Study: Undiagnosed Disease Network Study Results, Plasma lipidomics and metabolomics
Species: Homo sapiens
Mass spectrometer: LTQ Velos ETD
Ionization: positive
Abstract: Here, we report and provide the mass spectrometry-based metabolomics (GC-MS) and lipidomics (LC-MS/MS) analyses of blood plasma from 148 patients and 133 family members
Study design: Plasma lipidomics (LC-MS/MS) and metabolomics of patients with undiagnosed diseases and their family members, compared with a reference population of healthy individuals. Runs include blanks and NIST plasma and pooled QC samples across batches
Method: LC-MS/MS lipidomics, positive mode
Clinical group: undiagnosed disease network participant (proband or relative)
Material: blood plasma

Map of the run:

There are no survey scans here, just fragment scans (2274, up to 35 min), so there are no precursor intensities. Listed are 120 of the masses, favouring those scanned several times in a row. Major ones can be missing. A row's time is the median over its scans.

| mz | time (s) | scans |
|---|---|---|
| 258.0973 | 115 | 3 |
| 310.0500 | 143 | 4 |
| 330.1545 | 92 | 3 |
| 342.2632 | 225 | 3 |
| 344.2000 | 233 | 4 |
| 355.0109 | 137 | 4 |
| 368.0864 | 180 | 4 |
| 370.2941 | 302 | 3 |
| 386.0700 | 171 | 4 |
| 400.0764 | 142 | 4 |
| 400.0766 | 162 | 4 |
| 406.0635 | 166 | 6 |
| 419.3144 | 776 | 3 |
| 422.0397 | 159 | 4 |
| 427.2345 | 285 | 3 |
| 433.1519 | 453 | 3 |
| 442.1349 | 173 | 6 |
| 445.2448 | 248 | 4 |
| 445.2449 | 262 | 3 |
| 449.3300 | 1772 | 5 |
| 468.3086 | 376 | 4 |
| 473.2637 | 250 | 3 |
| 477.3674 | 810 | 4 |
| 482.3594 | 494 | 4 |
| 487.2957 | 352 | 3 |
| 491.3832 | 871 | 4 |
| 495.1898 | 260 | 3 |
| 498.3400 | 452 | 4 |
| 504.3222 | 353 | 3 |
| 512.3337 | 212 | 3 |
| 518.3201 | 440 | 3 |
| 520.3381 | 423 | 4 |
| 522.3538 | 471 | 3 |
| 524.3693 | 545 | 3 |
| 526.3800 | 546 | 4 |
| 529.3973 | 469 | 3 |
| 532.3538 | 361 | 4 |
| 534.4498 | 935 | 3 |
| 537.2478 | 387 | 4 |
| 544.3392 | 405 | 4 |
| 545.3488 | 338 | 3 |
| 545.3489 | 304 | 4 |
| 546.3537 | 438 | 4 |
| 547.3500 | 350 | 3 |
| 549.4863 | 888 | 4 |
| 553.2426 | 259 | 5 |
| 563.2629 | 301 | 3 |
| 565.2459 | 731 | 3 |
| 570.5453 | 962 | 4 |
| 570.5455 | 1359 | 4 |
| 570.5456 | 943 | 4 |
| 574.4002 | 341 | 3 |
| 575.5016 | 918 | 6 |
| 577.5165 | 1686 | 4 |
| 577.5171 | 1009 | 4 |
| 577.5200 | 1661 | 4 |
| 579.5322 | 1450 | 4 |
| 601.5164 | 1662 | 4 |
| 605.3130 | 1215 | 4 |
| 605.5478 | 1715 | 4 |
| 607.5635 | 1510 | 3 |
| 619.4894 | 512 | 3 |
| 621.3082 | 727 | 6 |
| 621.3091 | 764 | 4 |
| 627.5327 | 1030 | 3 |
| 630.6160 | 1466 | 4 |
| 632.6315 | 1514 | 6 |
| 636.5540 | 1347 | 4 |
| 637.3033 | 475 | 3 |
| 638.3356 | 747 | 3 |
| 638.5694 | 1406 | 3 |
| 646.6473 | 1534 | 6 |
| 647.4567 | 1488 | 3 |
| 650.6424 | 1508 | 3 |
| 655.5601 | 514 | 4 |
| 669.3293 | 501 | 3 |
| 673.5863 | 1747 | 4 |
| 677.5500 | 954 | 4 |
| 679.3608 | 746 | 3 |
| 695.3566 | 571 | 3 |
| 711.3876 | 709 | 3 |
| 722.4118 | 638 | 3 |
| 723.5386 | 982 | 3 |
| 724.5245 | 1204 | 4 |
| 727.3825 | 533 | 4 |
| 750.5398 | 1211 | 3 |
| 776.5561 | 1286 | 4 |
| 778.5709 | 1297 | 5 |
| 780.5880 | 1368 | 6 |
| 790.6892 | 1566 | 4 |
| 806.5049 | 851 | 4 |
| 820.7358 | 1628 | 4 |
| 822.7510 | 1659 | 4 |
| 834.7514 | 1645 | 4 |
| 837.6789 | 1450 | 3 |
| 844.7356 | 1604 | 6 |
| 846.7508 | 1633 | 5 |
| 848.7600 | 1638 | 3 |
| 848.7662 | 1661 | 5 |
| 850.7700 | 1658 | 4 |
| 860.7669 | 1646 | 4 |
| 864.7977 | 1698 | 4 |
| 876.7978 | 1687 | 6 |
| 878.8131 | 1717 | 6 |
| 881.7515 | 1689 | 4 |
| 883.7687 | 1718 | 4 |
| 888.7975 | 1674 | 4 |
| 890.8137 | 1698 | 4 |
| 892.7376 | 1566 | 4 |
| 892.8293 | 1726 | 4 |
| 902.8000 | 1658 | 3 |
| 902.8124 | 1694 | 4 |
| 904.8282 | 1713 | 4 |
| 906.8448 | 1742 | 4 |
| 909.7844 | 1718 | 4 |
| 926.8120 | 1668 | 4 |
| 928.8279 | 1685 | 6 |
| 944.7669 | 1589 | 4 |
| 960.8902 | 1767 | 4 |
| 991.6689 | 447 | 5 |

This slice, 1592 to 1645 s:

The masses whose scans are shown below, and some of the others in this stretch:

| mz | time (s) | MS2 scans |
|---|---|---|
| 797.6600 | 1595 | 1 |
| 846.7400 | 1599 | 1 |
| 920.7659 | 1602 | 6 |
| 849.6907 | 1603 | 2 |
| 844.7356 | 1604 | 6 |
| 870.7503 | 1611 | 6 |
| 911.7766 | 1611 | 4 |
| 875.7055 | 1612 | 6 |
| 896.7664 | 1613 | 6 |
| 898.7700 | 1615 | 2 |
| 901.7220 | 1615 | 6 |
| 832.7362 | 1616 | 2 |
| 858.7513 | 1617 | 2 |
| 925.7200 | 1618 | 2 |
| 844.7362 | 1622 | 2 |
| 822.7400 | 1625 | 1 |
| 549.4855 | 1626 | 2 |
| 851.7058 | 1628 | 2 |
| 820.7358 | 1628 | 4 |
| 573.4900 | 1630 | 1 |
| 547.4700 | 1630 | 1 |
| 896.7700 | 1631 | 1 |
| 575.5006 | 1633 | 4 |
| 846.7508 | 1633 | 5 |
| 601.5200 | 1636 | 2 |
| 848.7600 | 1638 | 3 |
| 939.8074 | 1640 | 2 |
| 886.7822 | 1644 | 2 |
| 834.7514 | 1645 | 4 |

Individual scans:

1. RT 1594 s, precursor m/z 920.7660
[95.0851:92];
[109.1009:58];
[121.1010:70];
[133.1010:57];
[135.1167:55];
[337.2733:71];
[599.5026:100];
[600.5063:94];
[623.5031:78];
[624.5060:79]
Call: Lipid: TG 56:8 (C59H98O6, [M+NH4]+). Sum composition; the individual chains are not resolved.
Fragment ions: 95.0851 = C7H11+; 109.1009 = C8H13+; 121.1010 = C9H13+; 133.1010 = C10H13+; 135.1167 = C10H15+; 337.2733 = C21H37O3+; 599.5026 = C39H67O4+; 623.5031 = C41H67O4+

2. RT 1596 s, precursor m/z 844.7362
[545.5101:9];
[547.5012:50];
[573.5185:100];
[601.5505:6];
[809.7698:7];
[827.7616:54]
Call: Ion formula probably C53H98NO6+.

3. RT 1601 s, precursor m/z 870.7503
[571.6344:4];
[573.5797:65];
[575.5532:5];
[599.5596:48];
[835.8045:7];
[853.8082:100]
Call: Ion formula probably C55H100NO6+. This scan alone may not settle the call.

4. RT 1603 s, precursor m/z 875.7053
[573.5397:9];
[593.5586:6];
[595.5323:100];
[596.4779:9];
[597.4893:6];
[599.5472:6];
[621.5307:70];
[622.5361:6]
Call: The ion is C55H96NaO6+. This scan alone may not settle the call.

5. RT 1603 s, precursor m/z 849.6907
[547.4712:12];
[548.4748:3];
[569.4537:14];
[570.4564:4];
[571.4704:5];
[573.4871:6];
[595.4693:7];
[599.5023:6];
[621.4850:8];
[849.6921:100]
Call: Ion formula probably C53H94NaO6+.
Fragment ions: 547.4712 = C35H63O4+; 573.4871 = C37H65O4+; 599.5023 = C39H67O4+; 621.4850 = C39H66NaO4+; 849.6921 = C53H94NaO6+ precursor

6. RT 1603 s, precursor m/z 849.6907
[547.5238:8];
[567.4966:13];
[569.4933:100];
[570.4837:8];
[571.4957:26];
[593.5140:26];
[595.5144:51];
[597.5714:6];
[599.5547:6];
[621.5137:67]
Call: The ion is C53H94NaO6+. This scan alone may not settle the call.

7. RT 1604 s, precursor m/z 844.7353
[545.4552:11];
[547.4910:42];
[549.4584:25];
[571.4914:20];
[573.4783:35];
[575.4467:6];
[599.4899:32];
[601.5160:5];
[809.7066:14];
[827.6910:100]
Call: Ion formula probably C53H98NO6+.

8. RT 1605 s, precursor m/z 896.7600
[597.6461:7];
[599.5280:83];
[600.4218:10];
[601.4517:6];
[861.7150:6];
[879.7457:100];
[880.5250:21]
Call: Ion formula probably C57H100NO6+. The selected precursor is its M+2 isotope peak.

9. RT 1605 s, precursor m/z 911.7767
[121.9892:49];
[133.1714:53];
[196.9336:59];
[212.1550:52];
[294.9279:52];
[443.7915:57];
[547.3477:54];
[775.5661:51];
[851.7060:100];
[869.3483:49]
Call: Ion formula probably C57H103N2O6+. This ion alone may not settle the call.

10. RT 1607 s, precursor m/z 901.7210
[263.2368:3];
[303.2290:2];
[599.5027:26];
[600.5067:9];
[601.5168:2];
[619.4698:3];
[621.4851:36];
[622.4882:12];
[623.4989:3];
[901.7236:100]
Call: Ion formula probably C57H98NaO6+.
Fragment ions: 263.2368 = C18H31O+; 303.2290 = C18H32NaO2+; 599.5027 = C39H67O4+; 623.4989 = C39H68NaO4+; 901.7236 = C57H98NaO6+ precursor

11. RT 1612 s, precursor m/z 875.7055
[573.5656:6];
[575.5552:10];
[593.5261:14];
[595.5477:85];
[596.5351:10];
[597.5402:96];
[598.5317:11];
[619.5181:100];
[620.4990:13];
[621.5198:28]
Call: The ion is C55H96NaO6+. This scan alone may not settle the call.

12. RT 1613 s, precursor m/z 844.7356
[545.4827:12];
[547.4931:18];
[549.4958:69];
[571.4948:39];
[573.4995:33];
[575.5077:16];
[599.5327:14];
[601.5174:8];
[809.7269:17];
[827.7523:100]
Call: The ion is C53H98NO6+.

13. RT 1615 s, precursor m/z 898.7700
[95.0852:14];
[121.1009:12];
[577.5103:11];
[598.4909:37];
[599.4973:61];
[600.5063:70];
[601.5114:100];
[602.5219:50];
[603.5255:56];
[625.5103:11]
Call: Ion formula probably C57H102NO6+. The selected precursor is its M+2 isotope peak.

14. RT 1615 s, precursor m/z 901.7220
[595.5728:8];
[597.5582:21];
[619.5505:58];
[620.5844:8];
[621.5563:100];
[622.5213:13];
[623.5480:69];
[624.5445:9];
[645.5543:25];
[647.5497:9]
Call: C57H98NaO6+; most likely C57H98O6 as [M+Na]+. No structure assigned. This scan alone may not settle the call.
Fragment ions: 621.5563 = C41H74NaO2+; 645.5543 = C43H74NaO2+

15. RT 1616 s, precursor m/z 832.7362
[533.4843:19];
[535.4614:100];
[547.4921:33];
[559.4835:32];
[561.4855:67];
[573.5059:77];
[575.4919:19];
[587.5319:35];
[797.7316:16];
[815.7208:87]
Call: The ion is C52H98NO6+.

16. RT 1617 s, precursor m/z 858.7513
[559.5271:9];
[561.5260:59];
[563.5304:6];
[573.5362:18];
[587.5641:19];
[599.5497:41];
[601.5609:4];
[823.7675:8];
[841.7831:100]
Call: Ion formula probably C54H100NO6+.

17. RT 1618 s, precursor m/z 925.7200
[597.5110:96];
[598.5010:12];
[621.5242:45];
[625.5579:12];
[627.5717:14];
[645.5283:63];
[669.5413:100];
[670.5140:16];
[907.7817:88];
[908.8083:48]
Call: The ion is C59H98NaO6+. This scan alone may not settle the call.

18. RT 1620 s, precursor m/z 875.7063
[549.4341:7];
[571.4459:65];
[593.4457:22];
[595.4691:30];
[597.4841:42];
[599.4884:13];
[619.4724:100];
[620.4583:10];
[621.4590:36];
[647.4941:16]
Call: The ion is C55H96NaO6+. This scan alone may not settle the call.

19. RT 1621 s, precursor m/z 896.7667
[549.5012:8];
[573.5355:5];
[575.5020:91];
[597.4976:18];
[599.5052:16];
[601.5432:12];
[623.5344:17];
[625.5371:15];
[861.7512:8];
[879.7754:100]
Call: Comes out with scan 14, and together they fit one molecule, C57H98O6, as [M+Na]+ there and [M+NH4]+ here. The ion is then C57H102NO6+.

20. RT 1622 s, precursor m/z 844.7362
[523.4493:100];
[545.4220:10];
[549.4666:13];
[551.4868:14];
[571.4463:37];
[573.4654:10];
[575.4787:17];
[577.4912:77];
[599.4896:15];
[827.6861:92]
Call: Ion formula probably C53H98NO6+. Some main peaks are unassigned, so the spectrum may be mixed.

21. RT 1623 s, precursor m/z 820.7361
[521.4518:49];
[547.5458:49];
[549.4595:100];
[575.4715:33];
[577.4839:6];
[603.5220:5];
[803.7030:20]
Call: The ion is C51H98NO6+. This scan alone may not settle the call. Some main peaks are unassigned, so the spectrum may be mixed.

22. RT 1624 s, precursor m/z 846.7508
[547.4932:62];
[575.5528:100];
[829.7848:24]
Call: Ion formula probably C53H100NO6+.

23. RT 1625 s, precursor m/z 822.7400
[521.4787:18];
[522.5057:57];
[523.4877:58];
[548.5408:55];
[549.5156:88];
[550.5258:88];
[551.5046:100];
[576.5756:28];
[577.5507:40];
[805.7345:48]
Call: Ion formula probably C51H98NO6+. The selected precursor is its M+2 isotope peak.

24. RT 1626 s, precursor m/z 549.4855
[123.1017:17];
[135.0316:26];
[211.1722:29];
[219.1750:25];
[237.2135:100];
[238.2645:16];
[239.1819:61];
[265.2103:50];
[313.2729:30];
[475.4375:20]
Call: The ion is C35H65O4+. This scan alone may not settle the call.

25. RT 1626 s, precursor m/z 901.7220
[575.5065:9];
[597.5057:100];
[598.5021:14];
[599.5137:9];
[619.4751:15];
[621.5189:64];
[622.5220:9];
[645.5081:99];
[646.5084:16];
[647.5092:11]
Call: C57H98NaO6+; most likely C57H98O6 as [M+Na]+. No structure assigned. This scan alone may not settle the call.
Fragment ions: 599.5137 = C41H68NaO+; 621.5189 = C40H70NaO3+; 645.5081 = C40H69O6+

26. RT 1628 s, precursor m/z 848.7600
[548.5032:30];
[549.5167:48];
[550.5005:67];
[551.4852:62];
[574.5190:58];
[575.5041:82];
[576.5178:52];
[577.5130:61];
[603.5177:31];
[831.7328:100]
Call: Ion formula probably C53H100NO6+. The selected precursor is its M+2 isotope peak.

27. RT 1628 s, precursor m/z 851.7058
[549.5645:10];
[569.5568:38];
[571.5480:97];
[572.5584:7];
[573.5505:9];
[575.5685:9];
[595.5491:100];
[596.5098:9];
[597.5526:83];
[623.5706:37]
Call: The ion is C53H96NaO6+. This scan alone may not settle the call.

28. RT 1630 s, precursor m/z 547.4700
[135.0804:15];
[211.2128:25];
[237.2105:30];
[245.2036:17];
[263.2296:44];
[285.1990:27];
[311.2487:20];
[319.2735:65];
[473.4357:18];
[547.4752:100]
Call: Fragments with one fitting formula: 135.0804 C9H11O+. No formula scored well. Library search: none.

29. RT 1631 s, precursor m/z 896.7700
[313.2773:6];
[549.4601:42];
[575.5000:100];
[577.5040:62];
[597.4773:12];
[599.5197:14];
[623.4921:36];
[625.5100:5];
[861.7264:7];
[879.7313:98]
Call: Ion formula probably C57H102NO6+. This scan alone may not settle the call.

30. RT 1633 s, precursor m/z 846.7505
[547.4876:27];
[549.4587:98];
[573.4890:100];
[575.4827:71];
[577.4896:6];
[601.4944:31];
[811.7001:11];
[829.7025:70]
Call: The ion is C53H100NO6+. This scan alone may not settle the call. Some main peaks are unassigned, so the spectrum may be mixed.

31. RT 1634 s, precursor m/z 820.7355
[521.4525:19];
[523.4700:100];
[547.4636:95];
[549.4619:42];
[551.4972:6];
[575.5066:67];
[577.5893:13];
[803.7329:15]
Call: Ion formula probably C51H98NO6+. This scan alone may not settle the call.

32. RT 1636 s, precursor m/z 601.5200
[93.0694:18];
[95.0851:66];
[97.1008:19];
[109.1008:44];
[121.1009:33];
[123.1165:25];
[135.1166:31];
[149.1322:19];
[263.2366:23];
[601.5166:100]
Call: C39H69O4+; most likely C39H70O5 as [M+H-H2O]+. No structure assigned.
Fragment ions: 93.0694 = C7H9+; 95.0851 = C7H11+; 97.1008 = C7H13+; 109.1008 = C8H13+; 121.1009 = C9H13+; 123.1165 = C9H15+; 135.1166 = C10H15+; 149.1322 = C11H17+; 263.2366 = C18H31O+; 601.5166 = C39H69O4+ precursor

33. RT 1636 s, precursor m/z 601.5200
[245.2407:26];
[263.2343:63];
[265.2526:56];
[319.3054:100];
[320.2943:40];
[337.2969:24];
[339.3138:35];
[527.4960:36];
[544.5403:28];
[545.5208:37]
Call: Ion formula probably C39H69O4+. This scan alone may not settle the call. Some main peaks are unassigned, so the spectrum may be mixed.

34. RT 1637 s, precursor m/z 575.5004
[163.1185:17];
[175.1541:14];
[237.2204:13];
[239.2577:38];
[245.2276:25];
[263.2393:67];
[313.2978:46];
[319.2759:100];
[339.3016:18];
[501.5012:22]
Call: Ion formula probably C37H67O4+.

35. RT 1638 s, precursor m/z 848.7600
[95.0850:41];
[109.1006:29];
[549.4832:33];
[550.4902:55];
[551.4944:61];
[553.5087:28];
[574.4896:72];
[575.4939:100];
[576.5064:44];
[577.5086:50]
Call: The ion is C53H100NO6+. The selected precursor is its M+2 isotope peak.

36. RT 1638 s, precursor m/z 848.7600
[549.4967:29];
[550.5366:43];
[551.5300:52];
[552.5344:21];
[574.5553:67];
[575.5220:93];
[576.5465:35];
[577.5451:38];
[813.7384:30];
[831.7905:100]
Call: Ion formula probably C53H100NO6+. The selected precursor is its M+2 isotope peak.

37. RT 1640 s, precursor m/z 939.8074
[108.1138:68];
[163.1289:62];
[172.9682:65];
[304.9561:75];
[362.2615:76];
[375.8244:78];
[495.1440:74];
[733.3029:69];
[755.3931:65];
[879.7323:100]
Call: Ion formula probably C59H107N2O6+. This ion alone may not settle the call.

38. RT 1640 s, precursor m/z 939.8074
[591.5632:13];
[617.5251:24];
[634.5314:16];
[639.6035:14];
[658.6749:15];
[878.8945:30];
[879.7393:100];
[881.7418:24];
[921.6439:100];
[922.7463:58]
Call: Ion formula probably C59H107N2O6+. This ion alone may not settle the call.

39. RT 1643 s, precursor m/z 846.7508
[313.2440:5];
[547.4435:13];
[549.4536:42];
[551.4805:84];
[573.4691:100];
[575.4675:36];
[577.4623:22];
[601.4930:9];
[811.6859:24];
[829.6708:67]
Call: The ion is C53H100NO6+. Some main peaks are unassigned, so the spectrum may be mixed.

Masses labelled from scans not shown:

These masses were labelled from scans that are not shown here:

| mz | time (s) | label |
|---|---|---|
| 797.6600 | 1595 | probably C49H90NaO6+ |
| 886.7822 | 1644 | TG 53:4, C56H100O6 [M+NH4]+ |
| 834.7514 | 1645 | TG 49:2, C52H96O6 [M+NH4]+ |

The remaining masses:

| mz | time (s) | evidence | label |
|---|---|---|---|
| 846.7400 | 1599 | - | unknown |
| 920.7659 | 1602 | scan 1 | TG 56:8, C59H98O6 [M+NH4]+ |
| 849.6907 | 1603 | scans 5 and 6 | tentatively C53H94NaO6+ |
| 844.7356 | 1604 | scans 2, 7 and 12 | tentatively C53H98NO6+ |
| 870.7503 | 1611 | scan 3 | tentatively C55H100NO6+ |
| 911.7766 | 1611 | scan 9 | tentatively C57H103N2O6+ |
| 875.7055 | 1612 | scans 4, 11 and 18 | probably C55H96NaO6+ |
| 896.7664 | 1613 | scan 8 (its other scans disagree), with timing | probably [M+NH4]+ of the molecule that gives 901.7220 (C57H98O6) |
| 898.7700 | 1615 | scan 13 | perhaps an isotope peak of C57H102NO6+ |
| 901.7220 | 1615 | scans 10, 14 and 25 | probably C57H98O6 [M+Na]+ |
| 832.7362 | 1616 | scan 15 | probably C52H98NO6+ |
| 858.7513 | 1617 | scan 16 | tentatively C54H100NO6+ |
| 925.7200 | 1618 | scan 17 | probably C59H98NaO6+ |
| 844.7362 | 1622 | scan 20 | tentatively C53H98NO6+ (the spectrum may be mixed) |
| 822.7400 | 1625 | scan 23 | perhaps an isotope peak of C51H98NO6+ |
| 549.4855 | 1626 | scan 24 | probably C35H65O4+ |
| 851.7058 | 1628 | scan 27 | probably C53H96NaO6+ |
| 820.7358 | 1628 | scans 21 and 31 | probably C51H98NO6+ (the spectrum may be mixed) |
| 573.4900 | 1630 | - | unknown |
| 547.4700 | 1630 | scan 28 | unknown |
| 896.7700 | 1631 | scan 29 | tentatively C57H102NO6+ |
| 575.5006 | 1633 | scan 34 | tentatively C37H67O4+ |
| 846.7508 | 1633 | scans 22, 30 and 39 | tentatively C53H100NO6+ |
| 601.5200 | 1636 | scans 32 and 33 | probably C39H70O5 [M+H-H2O]+ |
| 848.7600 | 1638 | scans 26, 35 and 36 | perhaps an isotope peak of C53H100NO6+ |
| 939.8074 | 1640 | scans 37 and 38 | tentatively C59H107N2O6+ |

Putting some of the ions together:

- At 1615 s, 2 masses probably come from one molecule, C57H98O6: 901.7220 [M+Na]+ and 896.7664 [M+NH4]+.